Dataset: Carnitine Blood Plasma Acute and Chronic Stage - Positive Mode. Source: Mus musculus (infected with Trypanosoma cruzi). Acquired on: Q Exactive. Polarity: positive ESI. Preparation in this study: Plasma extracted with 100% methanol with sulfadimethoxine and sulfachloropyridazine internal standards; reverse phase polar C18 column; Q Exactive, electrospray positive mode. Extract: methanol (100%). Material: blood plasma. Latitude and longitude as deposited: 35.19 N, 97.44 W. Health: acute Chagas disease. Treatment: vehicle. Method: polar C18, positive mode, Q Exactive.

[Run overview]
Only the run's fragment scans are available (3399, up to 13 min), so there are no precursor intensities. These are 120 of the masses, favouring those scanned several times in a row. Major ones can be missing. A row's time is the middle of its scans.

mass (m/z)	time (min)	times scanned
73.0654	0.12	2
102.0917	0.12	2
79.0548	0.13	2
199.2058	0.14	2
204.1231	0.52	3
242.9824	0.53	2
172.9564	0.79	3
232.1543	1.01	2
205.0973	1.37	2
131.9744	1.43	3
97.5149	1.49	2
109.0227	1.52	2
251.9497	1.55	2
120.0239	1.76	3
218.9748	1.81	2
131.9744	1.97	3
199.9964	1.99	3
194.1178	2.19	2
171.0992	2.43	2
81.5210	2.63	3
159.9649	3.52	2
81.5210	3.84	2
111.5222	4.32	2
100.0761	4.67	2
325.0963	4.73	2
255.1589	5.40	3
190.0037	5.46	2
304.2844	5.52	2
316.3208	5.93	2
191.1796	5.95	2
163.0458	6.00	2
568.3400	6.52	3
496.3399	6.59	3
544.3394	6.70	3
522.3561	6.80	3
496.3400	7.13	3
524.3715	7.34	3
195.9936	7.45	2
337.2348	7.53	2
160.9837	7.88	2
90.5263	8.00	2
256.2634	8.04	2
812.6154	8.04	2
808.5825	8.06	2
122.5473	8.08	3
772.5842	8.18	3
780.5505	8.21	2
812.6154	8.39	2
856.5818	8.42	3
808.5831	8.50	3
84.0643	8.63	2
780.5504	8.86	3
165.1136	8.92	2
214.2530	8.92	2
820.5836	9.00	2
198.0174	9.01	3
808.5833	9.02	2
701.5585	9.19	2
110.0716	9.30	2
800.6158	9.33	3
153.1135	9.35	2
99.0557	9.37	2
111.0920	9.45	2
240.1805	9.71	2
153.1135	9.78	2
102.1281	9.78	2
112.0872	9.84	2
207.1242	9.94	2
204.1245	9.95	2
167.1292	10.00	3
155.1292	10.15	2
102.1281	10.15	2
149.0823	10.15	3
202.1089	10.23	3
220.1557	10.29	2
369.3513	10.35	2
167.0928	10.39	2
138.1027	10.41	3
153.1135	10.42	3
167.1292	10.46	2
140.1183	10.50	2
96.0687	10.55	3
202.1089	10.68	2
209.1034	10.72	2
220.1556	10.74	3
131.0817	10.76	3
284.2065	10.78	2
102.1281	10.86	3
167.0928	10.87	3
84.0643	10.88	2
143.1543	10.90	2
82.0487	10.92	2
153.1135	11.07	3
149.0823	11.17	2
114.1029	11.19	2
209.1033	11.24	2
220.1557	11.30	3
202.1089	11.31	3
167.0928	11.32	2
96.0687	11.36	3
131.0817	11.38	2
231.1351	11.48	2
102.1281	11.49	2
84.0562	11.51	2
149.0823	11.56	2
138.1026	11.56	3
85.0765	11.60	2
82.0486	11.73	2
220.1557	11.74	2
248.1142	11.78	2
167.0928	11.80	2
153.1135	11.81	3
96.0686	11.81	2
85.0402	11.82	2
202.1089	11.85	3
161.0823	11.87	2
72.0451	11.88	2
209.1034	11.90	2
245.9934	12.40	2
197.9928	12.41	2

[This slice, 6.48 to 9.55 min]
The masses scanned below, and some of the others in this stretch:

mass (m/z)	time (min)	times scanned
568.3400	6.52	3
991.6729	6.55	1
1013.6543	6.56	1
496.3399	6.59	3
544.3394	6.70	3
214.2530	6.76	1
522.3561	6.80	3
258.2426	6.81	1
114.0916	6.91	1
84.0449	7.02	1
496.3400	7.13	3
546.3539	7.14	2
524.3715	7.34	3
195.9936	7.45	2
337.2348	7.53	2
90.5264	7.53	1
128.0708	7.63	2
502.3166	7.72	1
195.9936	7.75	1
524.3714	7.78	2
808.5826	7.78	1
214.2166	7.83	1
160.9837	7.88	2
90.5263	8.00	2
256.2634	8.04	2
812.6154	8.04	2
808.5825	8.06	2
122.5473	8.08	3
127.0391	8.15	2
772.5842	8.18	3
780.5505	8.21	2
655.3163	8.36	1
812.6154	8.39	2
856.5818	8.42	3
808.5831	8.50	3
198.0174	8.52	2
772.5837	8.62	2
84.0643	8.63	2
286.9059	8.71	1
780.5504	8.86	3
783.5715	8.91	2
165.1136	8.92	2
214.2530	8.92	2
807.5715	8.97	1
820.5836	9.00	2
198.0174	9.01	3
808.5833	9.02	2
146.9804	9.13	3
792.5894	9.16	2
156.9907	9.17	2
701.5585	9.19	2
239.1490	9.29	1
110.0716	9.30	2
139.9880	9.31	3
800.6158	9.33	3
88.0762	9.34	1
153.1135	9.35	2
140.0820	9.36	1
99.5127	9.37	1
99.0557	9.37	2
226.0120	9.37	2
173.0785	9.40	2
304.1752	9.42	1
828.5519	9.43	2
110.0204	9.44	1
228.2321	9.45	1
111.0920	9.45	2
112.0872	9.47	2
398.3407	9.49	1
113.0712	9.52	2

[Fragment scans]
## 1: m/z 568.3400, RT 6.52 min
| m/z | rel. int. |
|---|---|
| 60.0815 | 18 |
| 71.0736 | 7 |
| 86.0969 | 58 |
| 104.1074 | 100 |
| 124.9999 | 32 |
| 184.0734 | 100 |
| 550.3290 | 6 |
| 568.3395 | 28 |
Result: Lipid LPC 22:6 (C30H50NO7P, [M+H]+), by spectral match. The chain is known only by its carbons and double bonds.
Peak formulas, by exact mass:
568.3395 = C30H51NO7P+ precursor
184.0734 = C5H15NO4P+
124.9999 = C2H6O4P+
104.1074 = C5H14NO+
86.0969 = C5H12N+

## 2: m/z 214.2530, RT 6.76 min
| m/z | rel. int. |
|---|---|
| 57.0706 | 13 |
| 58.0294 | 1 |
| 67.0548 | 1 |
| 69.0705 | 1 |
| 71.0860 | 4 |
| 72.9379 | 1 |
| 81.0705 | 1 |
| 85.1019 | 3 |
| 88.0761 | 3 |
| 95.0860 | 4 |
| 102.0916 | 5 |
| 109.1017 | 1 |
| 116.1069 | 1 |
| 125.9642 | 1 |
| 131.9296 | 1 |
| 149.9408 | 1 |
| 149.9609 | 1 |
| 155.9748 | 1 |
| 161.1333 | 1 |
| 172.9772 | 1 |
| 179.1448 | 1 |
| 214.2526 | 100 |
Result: Ion formula C14H32N+; adduct and structure open. Estimated probability 1.00.
Peak formulas, by exact mass:
214.2526 = C14H32N+ precursor
85.1019 = C6H13+
71.0860 = C5H11+
69.0705 = C5H9+
57.0706 = C4H9+

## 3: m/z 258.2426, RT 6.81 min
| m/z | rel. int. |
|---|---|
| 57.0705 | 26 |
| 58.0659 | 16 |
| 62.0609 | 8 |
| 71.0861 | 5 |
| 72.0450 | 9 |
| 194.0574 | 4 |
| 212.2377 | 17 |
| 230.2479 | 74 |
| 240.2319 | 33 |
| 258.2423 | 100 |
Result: C15H32NO2+; most likely C15H31NO2 as [M+H]+. No structure assigned. Estimated probability 0.92.
Peak formulas, by exact mass:
258.2423 = C15H32NO2+ precursor
240.2319 = C15H30NO+ (loss of H2O)
230.2479 = C14H32NO+ (loss of CO)
212.2377 = C14H30N+ (loss of CH2O2)
72.0450 = C3H6NO+
71.0861 = C5H11+
62.0609 = C2H8NO+
58.0659 = C3H8N+
57.0705 = C4H9+
Chance of each structure for C15H31NO2 [M+H]+:
20% CCCCCCCCCCCCN(C=O)CCO (in silico)
80% not listed

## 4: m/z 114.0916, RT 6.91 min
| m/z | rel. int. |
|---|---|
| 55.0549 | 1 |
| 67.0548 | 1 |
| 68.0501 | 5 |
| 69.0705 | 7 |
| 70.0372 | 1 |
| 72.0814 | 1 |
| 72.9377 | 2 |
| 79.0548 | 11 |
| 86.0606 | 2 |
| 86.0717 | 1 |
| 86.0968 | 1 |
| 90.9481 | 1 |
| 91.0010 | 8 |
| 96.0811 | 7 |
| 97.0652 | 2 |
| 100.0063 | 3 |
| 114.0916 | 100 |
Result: C6H12NO+; most likely C6H11NO as [M+H]+. No structure assigned. Estimated probability 0.75.
Peak formulas, by exact mass:
114.0916 = C6H12NO+ precursor
97.0652 = C6H9O+ (loss of NH3)
96.0811 = C6H10N+ (loss of H2O)
86.0968 = C5H12N+ (loss of CO)
86.0606 = C4H8NO+ (loss of C2H4)
79.0548 = C6H7+ (loss of H2O + NH3)
72.0814 = C4H10N+ (loss of C2H2O)
69.0705 = C5H9+ (loss of CH3NO)
68.0501 = C4H6N+ (loss of C2H6O)
67.0548 = C5H7+ (loss of CH5NO)
55.0549 = C4H7+ (loss of C2H5NO)
Chance of each structure:
12% Caprolactam, OC1=NCCCCC1 as [M+H]+
4% Aminocaproic acid, NCCCCCC(=O)O as [M+H-H2O]+
4% Leucine, CC(C)CC(N)C(=O)O as [M+H-H2O]+
3% 3-iminohexan-2-one, CCCC(=N)C(C)=O as [M+H]+
77% not listed

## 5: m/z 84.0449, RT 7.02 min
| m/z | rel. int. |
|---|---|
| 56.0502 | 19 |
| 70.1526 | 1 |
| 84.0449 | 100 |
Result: C4H6NO+; most likely C4H5NO as [M+H]+. No structure assigned. This scan alone may not settle the call. Estimated probability 0.75.
Peak formulas, by exact mass:
84.0449 = C4H6NO+ precursor
56.0502 = C3H6N+ (loss of CO)

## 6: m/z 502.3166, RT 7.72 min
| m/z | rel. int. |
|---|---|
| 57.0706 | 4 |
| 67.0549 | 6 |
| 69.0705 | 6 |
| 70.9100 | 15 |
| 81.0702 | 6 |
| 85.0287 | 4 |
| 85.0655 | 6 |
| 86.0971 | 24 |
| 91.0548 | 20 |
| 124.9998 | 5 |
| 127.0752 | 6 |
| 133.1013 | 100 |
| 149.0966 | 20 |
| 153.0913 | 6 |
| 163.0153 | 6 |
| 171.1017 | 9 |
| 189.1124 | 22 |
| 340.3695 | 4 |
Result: Ion formula C29H44NO6+; adduct and structure open. Estimated probability 1.00.
Peak formulas, by exact mass:
189.1124 = C9H17O4+
171.1017 = C9H15O3+
153.0913 = C9H13O2+
149.0966 = C10H13O+
133.1013 = C10H13+
127.0752 = C7H11O2+
91.0548 = C7H7+
85.0655 = C5H9O+
85.0287 = C4H5O2+
81.0702 = C6H9+
69.0705 = C5H9+
67.0549 = C5H7+
57.0706 = C4H9+

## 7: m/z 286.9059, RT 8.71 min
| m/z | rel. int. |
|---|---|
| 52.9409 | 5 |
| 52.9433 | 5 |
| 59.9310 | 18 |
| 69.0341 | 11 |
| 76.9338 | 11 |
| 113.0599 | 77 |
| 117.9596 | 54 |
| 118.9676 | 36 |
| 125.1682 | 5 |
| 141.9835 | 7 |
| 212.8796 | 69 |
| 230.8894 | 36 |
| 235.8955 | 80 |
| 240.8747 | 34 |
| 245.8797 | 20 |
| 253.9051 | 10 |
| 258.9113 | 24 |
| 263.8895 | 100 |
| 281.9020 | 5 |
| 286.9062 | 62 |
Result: Reads as inorganic or metal-containing ion. Estimated probability 0.80.

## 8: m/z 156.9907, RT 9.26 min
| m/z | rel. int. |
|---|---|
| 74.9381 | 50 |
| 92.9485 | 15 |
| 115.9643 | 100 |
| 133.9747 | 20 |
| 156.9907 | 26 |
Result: Reads as inorganic or metal-containing ion. Estimated probability 0.80.

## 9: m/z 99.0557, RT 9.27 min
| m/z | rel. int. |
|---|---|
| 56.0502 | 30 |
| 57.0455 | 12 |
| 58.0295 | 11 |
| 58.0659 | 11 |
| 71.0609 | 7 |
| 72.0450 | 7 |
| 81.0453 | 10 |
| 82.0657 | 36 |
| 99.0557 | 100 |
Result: Ion formula C4H7N2O+; adduct and structure open. Estimated probability 1.00.
Peak formulas, by exact mass:
99.0557 = C4H7N2O+ precursor
81.0453 = C4H5N2+ (loss of H2O)
72.0450 = C3H6NO+ (loss of HCN)
71.0609 = C3H7N2+ (loss of CO)
58.0295 = C2H4NO+ (loss of C2H3N)
57.0455 = C2H5N2+ (loss of C2H2O)
56.0502 = C3H6N+ (loss of HNCO)

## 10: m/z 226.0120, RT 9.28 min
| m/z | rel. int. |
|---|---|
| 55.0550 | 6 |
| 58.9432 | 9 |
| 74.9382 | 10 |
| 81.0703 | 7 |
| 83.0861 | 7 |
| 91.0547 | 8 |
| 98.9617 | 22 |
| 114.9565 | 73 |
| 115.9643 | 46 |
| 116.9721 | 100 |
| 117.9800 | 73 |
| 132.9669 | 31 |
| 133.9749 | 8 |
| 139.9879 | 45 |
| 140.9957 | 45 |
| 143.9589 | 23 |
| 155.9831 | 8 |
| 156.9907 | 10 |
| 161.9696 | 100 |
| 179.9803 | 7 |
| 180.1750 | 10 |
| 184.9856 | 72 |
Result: Reads as inorganic or metal-containing ion. Estimated probability 0.80.

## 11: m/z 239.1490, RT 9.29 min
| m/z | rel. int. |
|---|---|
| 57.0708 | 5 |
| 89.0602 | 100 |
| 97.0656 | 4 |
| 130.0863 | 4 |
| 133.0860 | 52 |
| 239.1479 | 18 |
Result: Likely pentaethylene glycol, OCCOCCOCCOCCOCCO (C10H22O6, [M+H]+). Estimated probability 0.89.
Peak formulas, by exact mass:
239.1479 = C10H23O6+ precursor
133.0860 = C6H13O3+ (*CCOCCOCCO)
97.0656 = C6H9O+
89.0602 = C4H9O2+ (*CCOCCO)
57.0708 = C4H9+
Chance of each structure for C10H22O6 [M+H]+:
89% pentaethylene glycol, OCCOCCOCCOCCOCCO
11% not listed

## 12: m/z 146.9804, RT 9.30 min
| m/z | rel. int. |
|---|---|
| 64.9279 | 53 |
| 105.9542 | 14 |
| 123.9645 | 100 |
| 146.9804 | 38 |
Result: Reads as inorganic or metal-containing ion. Estimated probability 0.80.

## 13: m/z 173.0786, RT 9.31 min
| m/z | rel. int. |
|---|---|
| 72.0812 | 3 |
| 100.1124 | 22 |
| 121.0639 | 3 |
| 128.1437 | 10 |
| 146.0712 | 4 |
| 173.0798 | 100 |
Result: No annotation.

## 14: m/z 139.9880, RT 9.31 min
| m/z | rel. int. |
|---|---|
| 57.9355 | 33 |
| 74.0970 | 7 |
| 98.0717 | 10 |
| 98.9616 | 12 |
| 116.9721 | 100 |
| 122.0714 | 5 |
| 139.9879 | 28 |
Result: Reads as nickel adduct ion (NiC4H6N2+). Estimated probability 0.60.

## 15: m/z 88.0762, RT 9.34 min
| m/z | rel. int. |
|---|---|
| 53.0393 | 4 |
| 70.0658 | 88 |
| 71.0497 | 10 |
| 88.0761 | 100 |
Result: C4H10NO+; most likely C4H9NO as [M+H]+. No structure assigned. Estimated probability 0.86.
Peak formulas, by exact mass:
88.0761 = C4H10NO+ precursor
71.0497 = C4H7O+ (loss of NH3)
70.0658 = C4H8N+ (loss of H2O)
53.0393 = C4H5+ (loss of H2O + NH3)
Chance of each structure for C4H9NO [M+H]+:
12% 3-aminobut-3-en-2-ol, C=C(N)C(C)O
4% 1-aminobut-3-en-1-ol, C=CCC(N)O
4% 2-methylazetidin-2-ol, CC1(O)CCN1
80% not listed

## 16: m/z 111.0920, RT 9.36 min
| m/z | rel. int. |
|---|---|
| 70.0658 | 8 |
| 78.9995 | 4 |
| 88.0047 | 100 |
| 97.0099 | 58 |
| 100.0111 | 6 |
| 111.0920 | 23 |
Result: Ion formula C6H11N2+; adduct and structure open. This scan alone may not settle the call. Some main peaks are unassigned, so the spectrum may be mixed.

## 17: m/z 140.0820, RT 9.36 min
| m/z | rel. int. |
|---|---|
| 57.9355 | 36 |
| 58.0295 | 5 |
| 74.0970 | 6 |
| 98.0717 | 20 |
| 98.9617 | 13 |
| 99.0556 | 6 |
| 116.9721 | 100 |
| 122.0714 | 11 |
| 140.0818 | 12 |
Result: C6H10N3O+; most likely C6H9N3O as [M+H]+. No structure assigned. Some main peaks are unassigned, so the spectrum may be mixed.

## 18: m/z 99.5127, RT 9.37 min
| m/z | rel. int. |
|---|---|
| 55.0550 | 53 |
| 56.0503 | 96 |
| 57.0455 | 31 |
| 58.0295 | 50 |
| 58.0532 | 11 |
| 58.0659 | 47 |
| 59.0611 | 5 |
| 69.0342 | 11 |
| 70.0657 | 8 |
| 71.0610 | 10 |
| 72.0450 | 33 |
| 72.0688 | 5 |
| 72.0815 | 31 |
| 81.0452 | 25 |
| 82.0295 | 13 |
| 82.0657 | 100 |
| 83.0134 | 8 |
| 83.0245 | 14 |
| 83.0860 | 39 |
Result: Unassigned.

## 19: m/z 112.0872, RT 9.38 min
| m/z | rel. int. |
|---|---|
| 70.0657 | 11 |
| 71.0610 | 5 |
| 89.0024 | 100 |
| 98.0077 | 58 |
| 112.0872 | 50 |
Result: C5H10N3+; most likely C5H9N3 as [M+H]+. No structure assigned. Some main peaks are unassigned, so the spectrum may be mixed.

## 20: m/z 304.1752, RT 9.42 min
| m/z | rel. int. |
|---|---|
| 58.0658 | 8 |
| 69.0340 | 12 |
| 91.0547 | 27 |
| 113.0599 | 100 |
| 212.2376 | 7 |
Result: Likely C=C(C)C(=O)OCCOCCOCCOC(=O)C(=C)C (C14H22O6, [M+NH4]+). Estimated probability 0.75.
Peak formulas, by exact mass:
113.0599 = C6H9O2+ (*CCOC(=O)C(=C)C)
91.0547 = C7H7+
69.0340 = C4H5O+ (*C(=O)C(=C)C)
Chance of each structure for C14H22O6 [M+NH4]+:
75% C=C(C)C(=O)OCCOCCOCCOC(=O)C(=C)C
25% not listed

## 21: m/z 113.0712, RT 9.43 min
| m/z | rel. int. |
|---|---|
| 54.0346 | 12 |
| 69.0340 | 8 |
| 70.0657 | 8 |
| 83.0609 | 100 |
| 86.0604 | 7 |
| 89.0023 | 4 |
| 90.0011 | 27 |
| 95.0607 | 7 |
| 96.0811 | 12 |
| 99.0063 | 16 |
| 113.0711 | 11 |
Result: Best ion formula, uncertain: C5H9N2O+. Estimated probability 0.66.
Peak formulas, by exact mass:
113.0711 = C5H9N2O+ precursor
95.0607 = C5H7N2+ (loss of H2O)
86.0604 = C4H8NO+ (loss of HCN)
83.0609 = C4H7N2+ (loss of CH2O)
70.0657 = C4H8N+ (loss of HNCO)
69.0340 = C4H5O+ (loss of CH4N2)
54.0346 = C3H4N+ (loss of C2H5NO)

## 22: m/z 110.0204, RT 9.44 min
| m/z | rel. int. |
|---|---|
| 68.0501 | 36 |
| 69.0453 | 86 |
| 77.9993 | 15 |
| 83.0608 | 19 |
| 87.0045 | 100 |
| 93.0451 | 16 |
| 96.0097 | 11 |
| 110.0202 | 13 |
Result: Not annotated.

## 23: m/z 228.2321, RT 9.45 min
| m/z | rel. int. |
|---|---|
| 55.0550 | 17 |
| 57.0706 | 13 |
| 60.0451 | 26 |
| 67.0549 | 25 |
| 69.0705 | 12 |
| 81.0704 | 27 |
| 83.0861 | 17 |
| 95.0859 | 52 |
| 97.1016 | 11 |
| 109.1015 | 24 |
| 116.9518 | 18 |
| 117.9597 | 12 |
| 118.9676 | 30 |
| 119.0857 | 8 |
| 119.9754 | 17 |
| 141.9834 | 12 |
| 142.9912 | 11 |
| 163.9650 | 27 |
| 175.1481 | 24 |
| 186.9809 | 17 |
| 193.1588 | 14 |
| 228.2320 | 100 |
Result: Best ion formula, uncertain: C14H30NO+. Estimated probability 0.78.
Peak formulas, by exact mass:
228.2320 = C14H30NO+ precursor
109.1015 = C8H13+
97.1016 = C7H13+
95.0859 = C7H11+
83.0861 = C6H11+
81.0704 = C6H9+
69.0705 = C5H9+
67.0549 = C5H7+
60.0451 = C2H6NO+
57.0706 = C4H9+
55.0550 = C4H7+

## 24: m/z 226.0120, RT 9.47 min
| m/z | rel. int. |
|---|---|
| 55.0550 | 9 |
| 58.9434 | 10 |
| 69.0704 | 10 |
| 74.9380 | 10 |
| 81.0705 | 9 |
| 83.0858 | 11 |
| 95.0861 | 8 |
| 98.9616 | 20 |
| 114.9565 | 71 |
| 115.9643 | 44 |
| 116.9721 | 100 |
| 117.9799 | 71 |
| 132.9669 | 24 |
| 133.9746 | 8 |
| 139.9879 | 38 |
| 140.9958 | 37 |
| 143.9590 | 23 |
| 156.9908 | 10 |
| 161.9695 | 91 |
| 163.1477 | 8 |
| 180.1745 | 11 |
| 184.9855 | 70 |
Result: Reads as inorganic or metal-containing ion. Estimated probability 0.80.

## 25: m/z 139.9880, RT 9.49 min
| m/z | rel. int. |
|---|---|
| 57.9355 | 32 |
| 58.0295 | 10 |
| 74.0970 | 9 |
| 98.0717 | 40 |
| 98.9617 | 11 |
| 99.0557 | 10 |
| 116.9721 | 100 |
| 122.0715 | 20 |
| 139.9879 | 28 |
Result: Reads as nickel adduct ion (NiC4H6N2+). Estimated probability 0.60.

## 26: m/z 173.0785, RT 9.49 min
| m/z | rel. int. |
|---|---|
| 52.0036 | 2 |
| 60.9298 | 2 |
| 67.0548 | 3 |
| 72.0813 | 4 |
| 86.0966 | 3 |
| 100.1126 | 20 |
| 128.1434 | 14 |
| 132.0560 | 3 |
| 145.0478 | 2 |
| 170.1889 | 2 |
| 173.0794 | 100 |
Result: Unassigned.

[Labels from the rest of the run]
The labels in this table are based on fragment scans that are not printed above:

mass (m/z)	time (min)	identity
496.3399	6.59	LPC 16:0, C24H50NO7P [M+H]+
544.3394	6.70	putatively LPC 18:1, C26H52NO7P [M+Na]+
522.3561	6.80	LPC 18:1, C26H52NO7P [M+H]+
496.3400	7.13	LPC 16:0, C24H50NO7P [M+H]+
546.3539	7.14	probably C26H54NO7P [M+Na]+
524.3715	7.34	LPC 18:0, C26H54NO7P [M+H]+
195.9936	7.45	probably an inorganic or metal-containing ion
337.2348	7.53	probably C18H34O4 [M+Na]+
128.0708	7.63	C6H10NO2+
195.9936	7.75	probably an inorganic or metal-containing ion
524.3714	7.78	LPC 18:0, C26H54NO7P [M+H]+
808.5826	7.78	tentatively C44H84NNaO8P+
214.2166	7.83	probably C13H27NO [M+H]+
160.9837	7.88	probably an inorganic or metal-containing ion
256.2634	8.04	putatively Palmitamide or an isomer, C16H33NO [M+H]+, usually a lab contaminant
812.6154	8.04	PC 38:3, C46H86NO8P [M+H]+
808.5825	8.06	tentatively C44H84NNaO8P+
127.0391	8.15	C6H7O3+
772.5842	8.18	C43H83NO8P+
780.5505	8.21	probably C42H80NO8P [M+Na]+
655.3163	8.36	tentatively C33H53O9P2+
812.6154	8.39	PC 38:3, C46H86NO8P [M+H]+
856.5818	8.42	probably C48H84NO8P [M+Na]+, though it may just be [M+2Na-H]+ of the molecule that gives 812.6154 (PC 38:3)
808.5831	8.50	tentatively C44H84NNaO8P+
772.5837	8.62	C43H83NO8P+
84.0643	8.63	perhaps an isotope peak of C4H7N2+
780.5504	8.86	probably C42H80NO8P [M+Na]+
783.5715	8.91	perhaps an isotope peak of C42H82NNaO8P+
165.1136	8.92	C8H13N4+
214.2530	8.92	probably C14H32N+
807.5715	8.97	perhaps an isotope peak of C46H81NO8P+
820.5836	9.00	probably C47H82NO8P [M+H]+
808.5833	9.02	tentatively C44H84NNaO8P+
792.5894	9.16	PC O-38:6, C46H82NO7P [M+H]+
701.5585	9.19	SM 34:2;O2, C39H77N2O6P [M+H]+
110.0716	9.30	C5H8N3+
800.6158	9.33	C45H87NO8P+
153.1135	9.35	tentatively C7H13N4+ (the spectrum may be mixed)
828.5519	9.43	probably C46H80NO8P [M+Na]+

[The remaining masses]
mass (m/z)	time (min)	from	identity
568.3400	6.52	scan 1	putatively LPC 22:6, C30H50NO7P [M+H]+
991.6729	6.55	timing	probably [2M+H]+ of the molecule that gives 496.3399 (LPC 16:0)
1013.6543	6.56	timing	probably [2M+Na]+ of the molecule that gives 496.3399 (LPC 16:0)
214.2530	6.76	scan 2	C14H32N+
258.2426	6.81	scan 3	probably C15H31NO2 [M+H]+
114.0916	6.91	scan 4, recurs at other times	probably C6H11NO [M+H]+ (perhaps background, or a peak's tail)
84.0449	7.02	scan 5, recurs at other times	probably C4H5NO [M+H]+ (perhaps background, or a peak's tail)
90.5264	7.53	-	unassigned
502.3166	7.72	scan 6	C29H44NO6+
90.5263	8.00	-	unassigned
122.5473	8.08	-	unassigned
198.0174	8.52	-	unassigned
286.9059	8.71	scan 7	probably an inorganic or metal-containing ion
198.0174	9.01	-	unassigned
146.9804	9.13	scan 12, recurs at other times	probably an inorganic or metal-containing ion (perhaps background, or a peak's tail)
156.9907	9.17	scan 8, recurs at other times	probably an inorganic or metal-containing ion (perhaps background, or a peak's tail)
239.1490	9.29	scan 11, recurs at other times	likely pentaethylene glycol, C10H22O6 [M+H]+, usually a lab contaminant (perhaps background, or a peak's tail)
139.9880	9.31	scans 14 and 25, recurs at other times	probably a nickel adduct ion (perhaps background, or a peak's tail)
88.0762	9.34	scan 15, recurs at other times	probably C4H9NO [M+H]+ (perhaps background, or a peak's tail)
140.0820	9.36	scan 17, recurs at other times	probably C6H9N3O [M+H]+ (the spectrum may be mixed) (perhaps background, or a peak's tail)
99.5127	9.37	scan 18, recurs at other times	unassigned (perhaps background, or a peak's tail)
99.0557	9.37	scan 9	C4H7N2O+
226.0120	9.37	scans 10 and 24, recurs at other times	probably an inorganic or metal-containing ion (perhaps background, or a peak's tail)
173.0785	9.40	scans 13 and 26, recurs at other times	unassigned (perhaps background, or a peak's tail)
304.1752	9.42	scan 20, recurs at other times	likely C=C(C)C(=O)OCCOCCOCCOC(=O)C(=C)C, C14H22O6 [M+NH4]+, usually a lab contaminant (perhaps background, or a peak's tail)
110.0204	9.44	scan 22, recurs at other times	unassigned (perhaps background, or a peak's tail)
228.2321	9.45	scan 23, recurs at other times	tentatively C14H30NO+ (perhaps background, or a peak's tail)
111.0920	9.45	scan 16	probably C6H11N2+ (the spectrum may be mixed)
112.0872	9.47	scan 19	probably C5H9N3 [M+H]+ (the spectrum may be mixed)
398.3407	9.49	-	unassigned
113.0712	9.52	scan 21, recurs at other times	tentatively C5H9N2O+ (perhaps background, or a peak's tail)

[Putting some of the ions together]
- At 6.59 min, 3 masses probably come from one molecule, LPC 16:0 (C24H50NO7P): 496.3399 [M+H]+, 991.6729 [2M+H]+ and 1013.6543 [2M+Na]+.